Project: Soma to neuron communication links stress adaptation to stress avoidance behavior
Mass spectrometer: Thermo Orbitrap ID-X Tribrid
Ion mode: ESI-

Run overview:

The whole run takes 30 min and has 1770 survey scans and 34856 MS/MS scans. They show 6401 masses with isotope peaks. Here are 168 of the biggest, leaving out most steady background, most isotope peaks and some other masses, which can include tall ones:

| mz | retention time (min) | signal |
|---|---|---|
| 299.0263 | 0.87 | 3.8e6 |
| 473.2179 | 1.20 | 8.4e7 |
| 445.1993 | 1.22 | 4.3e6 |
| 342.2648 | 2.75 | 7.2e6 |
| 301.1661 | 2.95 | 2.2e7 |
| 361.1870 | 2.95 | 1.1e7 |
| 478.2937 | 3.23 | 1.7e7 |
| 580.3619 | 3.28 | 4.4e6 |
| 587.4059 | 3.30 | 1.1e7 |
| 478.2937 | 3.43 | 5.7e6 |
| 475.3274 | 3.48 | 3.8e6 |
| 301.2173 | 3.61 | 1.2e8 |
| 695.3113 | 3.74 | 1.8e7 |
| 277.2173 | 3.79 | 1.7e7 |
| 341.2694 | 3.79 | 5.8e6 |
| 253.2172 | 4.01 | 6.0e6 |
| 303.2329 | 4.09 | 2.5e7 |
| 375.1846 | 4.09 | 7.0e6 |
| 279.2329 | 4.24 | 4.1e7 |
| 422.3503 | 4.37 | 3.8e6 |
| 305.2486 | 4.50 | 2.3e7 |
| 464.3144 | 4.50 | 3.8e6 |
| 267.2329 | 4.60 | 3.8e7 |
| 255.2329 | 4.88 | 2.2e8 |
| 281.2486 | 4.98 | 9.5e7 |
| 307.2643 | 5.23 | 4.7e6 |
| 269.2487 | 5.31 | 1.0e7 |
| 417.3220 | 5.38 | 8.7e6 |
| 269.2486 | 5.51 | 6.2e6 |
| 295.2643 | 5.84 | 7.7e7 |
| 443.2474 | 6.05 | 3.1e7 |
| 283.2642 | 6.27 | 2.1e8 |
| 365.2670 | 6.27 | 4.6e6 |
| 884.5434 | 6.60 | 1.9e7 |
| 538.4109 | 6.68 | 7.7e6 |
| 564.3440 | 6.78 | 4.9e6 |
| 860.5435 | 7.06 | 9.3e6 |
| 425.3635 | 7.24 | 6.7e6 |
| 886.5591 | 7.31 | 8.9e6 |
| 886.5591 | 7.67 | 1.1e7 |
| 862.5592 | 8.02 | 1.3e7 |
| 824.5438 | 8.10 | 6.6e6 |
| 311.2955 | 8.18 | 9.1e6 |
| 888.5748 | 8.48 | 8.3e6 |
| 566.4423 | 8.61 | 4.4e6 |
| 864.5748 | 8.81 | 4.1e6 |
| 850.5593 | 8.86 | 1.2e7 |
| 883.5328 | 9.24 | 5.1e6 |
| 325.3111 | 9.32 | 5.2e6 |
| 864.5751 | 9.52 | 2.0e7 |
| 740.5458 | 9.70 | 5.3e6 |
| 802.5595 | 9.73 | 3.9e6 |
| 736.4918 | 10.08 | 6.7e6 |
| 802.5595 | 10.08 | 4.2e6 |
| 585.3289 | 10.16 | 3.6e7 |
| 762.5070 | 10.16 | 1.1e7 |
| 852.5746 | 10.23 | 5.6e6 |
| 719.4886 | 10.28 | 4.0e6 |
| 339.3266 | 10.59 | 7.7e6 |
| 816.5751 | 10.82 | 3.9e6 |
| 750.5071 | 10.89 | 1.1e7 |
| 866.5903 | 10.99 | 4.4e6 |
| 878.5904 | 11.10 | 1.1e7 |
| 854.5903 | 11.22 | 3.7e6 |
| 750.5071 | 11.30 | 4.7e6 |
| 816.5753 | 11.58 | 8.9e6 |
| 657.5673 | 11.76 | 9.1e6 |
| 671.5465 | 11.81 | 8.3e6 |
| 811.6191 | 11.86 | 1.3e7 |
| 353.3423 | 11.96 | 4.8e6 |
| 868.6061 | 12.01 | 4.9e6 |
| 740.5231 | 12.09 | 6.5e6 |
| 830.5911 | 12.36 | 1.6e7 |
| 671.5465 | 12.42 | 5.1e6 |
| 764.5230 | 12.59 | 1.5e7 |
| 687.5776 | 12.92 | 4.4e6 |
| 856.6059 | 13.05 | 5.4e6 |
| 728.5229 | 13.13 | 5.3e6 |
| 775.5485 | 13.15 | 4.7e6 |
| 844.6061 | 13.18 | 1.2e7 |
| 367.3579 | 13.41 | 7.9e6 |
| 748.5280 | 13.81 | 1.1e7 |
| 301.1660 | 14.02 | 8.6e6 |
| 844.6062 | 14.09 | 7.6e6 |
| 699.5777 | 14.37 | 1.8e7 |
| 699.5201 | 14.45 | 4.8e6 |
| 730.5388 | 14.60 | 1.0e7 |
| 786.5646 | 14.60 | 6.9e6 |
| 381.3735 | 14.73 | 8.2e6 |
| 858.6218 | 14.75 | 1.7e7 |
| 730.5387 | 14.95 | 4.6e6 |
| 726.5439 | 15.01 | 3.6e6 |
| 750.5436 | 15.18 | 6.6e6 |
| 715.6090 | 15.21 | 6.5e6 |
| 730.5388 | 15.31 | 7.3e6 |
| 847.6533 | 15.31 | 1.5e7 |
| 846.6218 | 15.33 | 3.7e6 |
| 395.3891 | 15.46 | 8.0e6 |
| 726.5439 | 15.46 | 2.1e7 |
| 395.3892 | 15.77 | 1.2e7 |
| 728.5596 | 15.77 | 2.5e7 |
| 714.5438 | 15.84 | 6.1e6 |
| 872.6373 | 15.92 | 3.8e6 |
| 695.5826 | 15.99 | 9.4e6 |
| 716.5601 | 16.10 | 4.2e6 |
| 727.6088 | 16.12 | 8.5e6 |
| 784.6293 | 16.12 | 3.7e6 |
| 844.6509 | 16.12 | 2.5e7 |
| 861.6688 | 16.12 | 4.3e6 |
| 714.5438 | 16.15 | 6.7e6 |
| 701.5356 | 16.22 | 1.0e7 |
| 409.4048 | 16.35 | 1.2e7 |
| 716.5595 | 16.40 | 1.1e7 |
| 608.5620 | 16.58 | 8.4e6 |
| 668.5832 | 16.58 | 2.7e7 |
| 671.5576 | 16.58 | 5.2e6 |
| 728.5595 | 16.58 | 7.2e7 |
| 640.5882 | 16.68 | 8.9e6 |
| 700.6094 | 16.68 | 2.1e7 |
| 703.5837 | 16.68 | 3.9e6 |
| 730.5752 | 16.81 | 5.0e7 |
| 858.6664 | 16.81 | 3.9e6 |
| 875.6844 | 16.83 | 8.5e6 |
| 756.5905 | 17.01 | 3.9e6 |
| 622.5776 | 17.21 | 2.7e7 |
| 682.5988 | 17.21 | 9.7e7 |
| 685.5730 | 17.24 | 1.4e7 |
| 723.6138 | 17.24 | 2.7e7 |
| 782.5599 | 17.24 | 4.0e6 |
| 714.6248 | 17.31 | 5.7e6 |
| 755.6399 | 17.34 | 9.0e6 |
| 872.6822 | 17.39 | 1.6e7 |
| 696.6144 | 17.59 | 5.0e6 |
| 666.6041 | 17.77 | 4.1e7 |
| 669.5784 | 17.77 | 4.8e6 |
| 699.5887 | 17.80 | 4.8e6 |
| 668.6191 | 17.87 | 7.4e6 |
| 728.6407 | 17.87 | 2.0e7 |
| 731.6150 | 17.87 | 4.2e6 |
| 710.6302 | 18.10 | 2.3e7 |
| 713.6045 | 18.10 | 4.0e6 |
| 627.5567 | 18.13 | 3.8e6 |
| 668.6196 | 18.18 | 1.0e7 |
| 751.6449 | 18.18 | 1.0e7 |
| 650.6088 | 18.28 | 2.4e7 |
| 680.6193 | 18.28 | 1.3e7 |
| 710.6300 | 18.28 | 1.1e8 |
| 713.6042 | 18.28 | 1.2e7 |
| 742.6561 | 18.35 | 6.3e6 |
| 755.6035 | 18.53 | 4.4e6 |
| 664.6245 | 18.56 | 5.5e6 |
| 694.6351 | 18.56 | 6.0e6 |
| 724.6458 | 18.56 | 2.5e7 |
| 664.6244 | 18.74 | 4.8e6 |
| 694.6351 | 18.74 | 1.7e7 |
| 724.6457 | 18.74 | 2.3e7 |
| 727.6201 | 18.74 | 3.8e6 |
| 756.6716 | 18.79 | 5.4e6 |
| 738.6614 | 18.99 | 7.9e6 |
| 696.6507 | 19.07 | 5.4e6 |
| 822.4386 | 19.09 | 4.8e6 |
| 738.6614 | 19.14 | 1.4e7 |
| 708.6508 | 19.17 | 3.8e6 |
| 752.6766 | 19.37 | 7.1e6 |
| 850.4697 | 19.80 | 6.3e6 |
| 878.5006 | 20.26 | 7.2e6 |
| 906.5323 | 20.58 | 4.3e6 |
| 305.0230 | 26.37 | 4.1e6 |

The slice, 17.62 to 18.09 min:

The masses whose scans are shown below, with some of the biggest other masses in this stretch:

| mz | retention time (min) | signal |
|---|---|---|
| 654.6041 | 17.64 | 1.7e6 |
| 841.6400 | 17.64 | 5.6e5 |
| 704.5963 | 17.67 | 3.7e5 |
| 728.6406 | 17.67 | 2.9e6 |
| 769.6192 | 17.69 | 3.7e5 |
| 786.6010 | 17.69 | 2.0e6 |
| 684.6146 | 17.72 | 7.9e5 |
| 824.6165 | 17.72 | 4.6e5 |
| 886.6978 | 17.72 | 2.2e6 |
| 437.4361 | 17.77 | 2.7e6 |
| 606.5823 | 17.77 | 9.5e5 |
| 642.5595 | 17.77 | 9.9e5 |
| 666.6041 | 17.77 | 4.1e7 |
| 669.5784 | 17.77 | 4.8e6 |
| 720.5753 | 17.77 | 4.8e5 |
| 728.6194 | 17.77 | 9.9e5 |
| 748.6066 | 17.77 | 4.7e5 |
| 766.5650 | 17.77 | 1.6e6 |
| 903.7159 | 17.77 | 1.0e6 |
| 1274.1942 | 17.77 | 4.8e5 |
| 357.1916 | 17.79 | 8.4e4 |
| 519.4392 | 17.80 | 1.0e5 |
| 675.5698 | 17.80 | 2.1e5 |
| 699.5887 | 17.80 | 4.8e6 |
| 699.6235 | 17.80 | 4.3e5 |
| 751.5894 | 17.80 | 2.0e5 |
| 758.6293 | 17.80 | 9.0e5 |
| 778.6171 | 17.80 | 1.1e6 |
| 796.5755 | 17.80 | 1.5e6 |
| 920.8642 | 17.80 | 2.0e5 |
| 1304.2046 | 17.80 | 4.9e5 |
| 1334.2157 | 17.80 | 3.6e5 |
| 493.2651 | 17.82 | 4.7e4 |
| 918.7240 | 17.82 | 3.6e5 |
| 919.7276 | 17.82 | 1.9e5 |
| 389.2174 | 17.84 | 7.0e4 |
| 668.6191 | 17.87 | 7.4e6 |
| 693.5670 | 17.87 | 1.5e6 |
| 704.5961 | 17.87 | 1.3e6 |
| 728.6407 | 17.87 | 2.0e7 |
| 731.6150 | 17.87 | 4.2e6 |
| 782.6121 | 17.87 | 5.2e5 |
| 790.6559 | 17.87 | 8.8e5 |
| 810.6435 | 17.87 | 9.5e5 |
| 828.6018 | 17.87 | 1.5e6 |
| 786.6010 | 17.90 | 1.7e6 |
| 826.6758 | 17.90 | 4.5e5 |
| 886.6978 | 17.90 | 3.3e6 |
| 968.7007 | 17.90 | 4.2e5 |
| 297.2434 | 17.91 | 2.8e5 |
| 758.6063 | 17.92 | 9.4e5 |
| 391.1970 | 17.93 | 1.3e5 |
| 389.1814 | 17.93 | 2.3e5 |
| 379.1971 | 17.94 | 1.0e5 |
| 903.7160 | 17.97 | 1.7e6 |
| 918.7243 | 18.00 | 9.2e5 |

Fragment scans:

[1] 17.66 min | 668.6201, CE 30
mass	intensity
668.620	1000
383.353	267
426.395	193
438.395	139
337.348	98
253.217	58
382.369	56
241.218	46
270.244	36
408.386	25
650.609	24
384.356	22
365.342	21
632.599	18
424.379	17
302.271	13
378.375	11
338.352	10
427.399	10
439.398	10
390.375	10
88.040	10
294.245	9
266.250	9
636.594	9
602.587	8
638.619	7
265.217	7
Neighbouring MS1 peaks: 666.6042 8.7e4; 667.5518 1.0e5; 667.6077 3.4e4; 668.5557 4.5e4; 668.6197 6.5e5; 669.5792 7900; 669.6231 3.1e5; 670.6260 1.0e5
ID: Composition C41H82NO5-; not identified further. Class: Sphingolipids.
Assigned peaks: 241.218 C15H29O2- | 253.217 C16H29O2- | 270.244 C16H32NO2- | 302.271 C17H36NO3- | 337.348 C23H45O- | 365.342 C24H45O2- | 378.375 C25H48NO- | 382.369 C24H48NO2- | 383.353 C24H47O3- | 408.386 C26H50NO2- | 424.379 C26H50NO3- | 426.395 C26H52NO3- | 438.395 C27H52NO3- | 632.599 C41H78NO3- | 650.609 C41H80NO4- | 668.620 C41H82NO5- (precursor)

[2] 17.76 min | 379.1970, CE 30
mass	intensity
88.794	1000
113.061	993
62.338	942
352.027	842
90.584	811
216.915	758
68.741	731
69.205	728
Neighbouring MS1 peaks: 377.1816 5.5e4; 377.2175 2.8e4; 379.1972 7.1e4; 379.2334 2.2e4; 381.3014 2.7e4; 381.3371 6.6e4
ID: Tentative composition C17H31O9-. Some main peaks are unassigned, so the spectrum may be mixed.

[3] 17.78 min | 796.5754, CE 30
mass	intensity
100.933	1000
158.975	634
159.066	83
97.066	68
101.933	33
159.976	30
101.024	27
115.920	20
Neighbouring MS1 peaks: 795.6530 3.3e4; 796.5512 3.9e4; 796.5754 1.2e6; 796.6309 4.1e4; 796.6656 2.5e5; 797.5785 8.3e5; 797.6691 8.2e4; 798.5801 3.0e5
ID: Not annotated.

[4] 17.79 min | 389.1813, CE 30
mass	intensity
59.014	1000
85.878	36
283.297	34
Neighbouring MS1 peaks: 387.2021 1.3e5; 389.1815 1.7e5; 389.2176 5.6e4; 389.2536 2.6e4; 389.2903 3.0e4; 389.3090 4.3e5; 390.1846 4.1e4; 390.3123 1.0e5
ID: Composition C18H29O9-; not identified further. The spectrum may be mixed.
Assigned peaks: 59.014 C2H3O2-

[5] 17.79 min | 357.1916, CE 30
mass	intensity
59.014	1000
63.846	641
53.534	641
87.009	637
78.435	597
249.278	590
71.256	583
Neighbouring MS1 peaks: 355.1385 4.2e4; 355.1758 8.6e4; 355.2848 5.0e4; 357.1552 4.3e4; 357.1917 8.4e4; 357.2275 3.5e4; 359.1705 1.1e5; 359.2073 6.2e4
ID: Composition C18H29O7-; not identified further. Some main peaks are unassigned, so the spectrum may be mixed.

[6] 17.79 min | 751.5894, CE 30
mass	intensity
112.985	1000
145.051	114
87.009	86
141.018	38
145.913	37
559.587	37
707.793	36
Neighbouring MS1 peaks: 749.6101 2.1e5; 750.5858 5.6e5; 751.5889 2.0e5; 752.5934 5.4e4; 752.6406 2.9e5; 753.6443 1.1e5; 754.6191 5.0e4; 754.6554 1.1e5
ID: No confident match or formula.

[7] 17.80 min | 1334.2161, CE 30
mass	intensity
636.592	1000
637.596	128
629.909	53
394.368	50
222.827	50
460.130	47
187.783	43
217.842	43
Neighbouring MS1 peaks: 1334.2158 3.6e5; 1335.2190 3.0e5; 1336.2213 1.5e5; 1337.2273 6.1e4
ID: Tentative composition C82H161N2O10-. Another ion of the same compound would help confirm this. Some main peaks are unassigned, so the spectrum may be mixed.

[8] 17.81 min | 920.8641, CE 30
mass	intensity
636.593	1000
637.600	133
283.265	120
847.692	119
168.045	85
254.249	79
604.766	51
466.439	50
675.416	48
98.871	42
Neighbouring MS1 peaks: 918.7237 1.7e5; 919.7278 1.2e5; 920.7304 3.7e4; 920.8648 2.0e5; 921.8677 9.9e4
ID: Composition C58H114NO6-; not identified further. This scan alone may not settle the call.
Assigned peaks: 254.249 C16H32NO- | 636.593 C40H78NO4-

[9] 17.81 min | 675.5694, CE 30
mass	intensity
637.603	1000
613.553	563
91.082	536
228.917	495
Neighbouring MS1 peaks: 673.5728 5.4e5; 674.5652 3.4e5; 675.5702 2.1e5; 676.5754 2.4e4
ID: Likely inorganic or metal-containing ion.

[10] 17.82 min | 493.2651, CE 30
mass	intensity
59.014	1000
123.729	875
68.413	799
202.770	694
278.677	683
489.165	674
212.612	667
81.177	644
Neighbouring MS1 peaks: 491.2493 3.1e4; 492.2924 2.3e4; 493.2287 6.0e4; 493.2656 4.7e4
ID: Tentative composition C23H41O11-. Another ion of the same compound would help confirm this. Some main peaks are unassigned, so the spectrum may be mixed. The spectrum may be mixed.

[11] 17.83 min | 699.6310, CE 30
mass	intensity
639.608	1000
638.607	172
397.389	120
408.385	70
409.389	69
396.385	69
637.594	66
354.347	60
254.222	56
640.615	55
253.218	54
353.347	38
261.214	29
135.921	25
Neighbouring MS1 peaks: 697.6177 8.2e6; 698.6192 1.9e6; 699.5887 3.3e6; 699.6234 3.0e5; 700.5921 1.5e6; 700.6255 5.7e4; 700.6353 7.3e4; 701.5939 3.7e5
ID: Ranked ion formulas (unconfirmed): C46H83O4- 0.17.

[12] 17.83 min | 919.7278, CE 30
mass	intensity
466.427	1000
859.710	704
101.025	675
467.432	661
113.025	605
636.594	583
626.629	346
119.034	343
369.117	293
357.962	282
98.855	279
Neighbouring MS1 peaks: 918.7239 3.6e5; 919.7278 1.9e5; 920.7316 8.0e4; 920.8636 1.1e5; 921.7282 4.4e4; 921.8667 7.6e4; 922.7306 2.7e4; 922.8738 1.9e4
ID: [M+CH3COO]- of HexCer 43:0;O4, C49H97NO10. The selected precursor is its M+1 isotope peak.

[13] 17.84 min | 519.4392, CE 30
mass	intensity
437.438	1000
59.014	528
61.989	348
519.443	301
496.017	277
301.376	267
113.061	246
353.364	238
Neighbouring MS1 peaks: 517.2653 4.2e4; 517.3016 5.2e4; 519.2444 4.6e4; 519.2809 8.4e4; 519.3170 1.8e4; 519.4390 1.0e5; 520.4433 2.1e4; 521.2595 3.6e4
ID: No annotation. The spectrum may be mixed.

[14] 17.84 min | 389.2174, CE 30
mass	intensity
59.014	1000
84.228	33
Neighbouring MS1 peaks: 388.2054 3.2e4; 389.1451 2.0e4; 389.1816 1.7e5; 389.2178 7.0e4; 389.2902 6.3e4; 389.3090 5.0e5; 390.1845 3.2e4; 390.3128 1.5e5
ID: Tentative composition C19H33O8-. This scan alone may not settle the call. The spectrum may be mixed.
Assigned peaks: 59.014 C2H3O2-

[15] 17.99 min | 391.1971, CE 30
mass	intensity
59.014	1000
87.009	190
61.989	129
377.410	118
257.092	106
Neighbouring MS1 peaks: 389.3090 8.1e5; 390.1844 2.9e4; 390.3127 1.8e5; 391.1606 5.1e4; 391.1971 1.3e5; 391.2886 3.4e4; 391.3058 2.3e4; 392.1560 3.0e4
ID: Tentative composition C18H31O9-. The spectrum may be mixed.
Assigned peaks: 59.014 C2H3O2- | 87.009 C3H3O3-

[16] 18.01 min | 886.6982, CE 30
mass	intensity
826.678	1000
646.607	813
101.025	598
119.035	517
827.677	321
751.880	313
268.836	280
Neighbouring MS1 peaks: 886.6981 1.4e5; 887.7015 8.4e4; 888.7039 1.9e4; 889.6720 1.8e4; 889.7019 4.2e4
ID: Ion C50H96NO11-, likely [M+CH3COO]- of C48H93NO9; structure open. This scan alone may not settle the call.
Assigned peaks: 101.025 C4H5O3- | 119.035 C4H7O4- | 826.678 C48H92NO9-

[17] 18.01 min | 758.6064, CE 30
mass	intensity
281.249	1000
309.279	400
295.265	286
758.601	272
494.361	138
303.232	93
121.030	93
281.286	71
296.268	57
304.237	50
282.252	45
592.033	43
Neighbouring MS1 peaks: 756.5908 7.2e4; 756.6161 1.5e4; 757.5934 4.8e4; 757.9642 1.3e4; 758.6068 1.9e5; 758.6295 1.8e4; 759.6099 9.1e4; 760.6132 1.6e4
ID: Likely the lipid PE O-38:1 (C43H86NO7P, [M-H]-).
Assigned peaks: 121.030 C7H5O2- | 281.249 C18H33O2- | 281.286 C19H37O- | 295.265 C19H35O2- | 303.232 C20H31O2- | 309.279 C20H37O2- | 494.361 C25H53NO6P- | 758.601 C43H85NO7P- (precursor)

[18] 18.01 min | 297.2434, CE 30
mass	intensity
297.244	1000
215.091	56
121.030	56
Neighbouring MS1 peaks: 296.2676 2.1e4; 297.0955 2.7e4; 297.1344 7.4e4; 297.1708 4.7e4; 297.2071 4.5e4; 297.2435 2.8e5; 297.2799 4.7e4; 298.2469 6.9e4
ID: Composition C18H33O3-; not identified further. This scan alone may not settle the call. The spectrum may be mixed.

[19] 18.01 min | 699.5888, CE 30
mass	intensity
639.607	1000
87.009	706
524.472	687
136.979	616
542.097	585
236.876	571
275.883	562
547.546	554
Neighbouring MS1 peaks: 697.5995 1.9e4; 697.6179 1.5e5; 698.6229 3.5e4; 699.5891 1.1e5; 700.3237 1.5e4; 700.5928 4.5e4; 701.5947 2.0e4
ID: Likely inorganic or metal-containing ion.

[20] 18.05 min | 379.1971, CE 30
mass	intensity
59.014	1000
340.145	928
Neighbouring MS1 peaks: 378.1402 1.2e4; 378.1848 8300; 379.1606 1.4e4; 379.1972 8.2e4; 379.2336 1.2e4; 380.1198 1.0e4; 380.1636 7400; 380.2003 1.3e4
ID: Tentative composition C17H31O9-. Another ion of the same compound would help confirm this.
Assigned peaks: 59.014 C2H3O2-

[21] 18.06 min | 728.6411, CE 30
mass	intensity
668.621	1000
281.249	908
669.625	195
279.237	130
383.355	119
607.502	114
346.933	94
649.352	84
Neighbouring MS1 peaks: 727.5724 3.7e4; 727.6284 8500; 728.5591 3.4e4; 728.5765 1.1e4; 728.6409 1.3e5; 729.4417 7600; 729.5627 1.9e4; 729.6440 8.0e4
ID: Ion C43H86NO7-, likely [M+CH3COO]- of C41H83NO5; structure open.
Assigned peaks: 281.249 C18H33O2- | 383.355 C27H45N-• | 668.621 C41H82NO5-

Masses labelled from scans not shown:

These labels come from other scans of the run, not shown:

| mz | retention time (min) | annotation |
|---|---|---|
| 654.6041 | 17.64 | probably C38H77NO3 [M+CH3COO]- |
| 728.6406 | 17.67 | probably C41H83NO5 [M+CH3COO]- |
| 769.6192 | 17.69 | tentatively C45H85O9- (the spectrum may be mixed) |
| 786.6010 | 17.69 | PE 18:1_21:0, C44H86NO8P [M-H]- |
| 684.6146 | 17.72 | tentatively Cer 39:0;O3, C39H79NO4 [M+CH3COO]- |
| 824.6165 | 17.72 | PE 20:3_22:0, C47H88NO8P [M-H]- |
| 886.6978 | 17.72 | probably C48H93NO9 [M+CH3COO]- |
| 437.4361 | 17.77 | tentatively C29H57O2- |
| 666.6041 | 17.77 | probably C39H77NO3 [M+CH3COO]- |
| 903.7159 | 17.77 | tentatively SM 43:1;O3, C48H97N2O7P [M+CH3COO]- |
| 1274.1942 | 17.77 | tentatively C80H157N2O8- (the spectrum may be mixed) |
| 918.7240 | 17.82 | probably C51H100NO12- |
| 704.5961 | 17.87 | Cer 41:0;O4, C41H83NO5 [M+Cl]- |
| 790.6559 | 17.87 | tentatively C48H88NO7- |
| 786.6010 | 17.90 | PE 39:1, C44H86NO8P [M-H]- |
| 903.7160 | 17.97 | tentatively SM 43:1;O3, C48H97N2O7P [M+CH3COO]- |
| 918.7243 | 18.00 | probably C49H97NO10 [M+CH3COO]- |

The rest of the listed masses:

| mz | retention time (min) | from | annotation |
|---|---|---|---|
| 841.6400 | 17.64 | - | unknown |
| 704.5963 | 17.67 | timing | probably [M+Cl]- of the molecule that gives 728.6406 (C41H83NO5) |
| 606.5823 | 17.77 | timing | probably [M-H]- of the molecule that gives 666.6041 (C39H77NO3) |
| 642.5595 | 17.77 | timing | probably [M+Cl]- of the molecule that gives 666.6041 (C39H77NO3) |
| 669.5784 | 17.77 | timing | probably [M+NO3]- of the molecule that gives 666.6041 (C39H77NO3) |
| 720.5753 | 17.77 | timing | probably [M+CF3COO]- of the molecule that gives 666.6041 (C39H77NO3) |
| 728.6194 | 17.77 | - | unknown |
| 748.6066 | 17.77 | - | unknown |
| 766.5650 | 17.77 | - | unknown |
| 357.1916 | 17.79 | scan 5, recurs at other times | probably C18H29O7- (the spectrum may be mixed) (perhaps background, or a peak's tail) |
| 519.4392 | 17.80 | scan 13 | unknown |
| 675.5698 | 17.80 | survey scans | probably an isotope peak of 673.5729 |
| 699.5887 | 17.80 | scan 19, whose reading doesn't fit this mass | unknown |
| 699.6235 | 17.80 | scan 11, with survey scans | probably an isotope peak of 696.6143 |
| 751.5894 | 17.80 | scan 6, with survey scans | probably an isotope peak of 750.5859 |
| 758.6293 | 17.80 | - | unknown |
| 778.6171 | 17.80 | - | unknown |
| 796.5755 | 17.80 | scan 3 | unknown |
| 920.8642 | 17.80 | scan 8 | probably C58H114NO6- |
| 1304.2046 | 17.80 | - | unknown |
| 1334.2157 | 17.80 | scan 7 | tentatively C82H161N2O10- (the spectrum may be mixed) |
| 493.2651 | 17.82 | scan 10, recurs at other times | tentatively C23H41O11- (the spectrum may be mixed) (perhaps background, or a peak's tail) |
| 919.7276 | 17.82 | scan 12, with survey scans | probably an isotope peak of 918.7240 |
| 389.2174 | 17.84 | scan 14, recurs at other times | tentatively C19H33O8- (the spectrum may be mixed) (perhaps background, or a peak's tail) |
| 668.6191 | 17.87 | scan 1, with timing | probably [M-H]- of the molecule that gives 704.5961 (Cer 41:0;O4) |
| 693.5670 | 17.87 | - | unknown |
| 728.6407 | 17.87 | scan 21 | probably C41H83NO5 [M+CH3COO]- |
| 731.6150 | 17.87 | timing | probably [M+NO3]- of the molecule that gives 704.5961 (Cer 41:0;O4) |
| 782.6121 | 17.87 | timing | probably [M+CF3COO]- of the molecule that gives 704.5961 (Cer 41:0;O4) |
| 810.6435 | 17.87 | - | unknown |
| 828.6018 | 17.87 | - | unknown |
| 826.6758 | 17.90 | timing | probably [M-H]- of the molecule that gives 886.6978 (C48H93NO9) |
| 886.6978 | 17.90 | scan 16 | probably C48H93NO9 [M+CH3COO]- |
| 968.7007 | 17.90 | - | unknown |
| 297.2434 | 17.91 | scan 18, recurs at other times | probably C18H33O3- (the spectrum may be mixed) (perhaps background, or a peak's tail) |
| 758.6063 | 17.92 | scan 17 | likely PE O-38:1, C43H86NO7P [M-H]- |
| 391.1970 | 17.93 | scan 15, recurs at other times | tentatively C18H31O9- (the spectrum may be mixed) (perhaps background, or a peak's tail) |
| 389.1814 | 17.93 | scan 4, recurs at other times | C18H29O9- (the spectrum may be mixed) (perhaps background, or a peak's tail) |
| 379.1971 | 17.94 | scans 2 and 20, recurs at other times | tentatively C17H31O9- (the spectrum may be mixed) (perhaps background, or a peak's tail) |

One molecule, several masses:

- At 17.67 min, 2 masses probably come from one molecule, C41H83NO5: 728.6406 [M+CH3COO]- and 704.5963 [M+Cl]-.
- At 17.77 min, 5 masses probably come from one molecule, C39H77NO3: 666.6041 [M+CH3COO]-, 606.5823 [M-H]-, 642.5595 [M+Cl]-, 669.5784 [M+NO3]- and 720.5753 [M+CF3COO]-.
- At 17.87 min, 4 masses probably come from one molecule, Cer 41:0;O4 (C41H83NO5): 704.5961 [M+Cl]-, 668.6191 [M-H]-, 731.6150 [M+NO3]- and 782.6121 [M+CF3COO]-.
- At 17.90 min, 2 masses probably come from one molecule, C48H93NO9: 886.6978 [M+CH3COO]- and 826.6758 [M-H]-.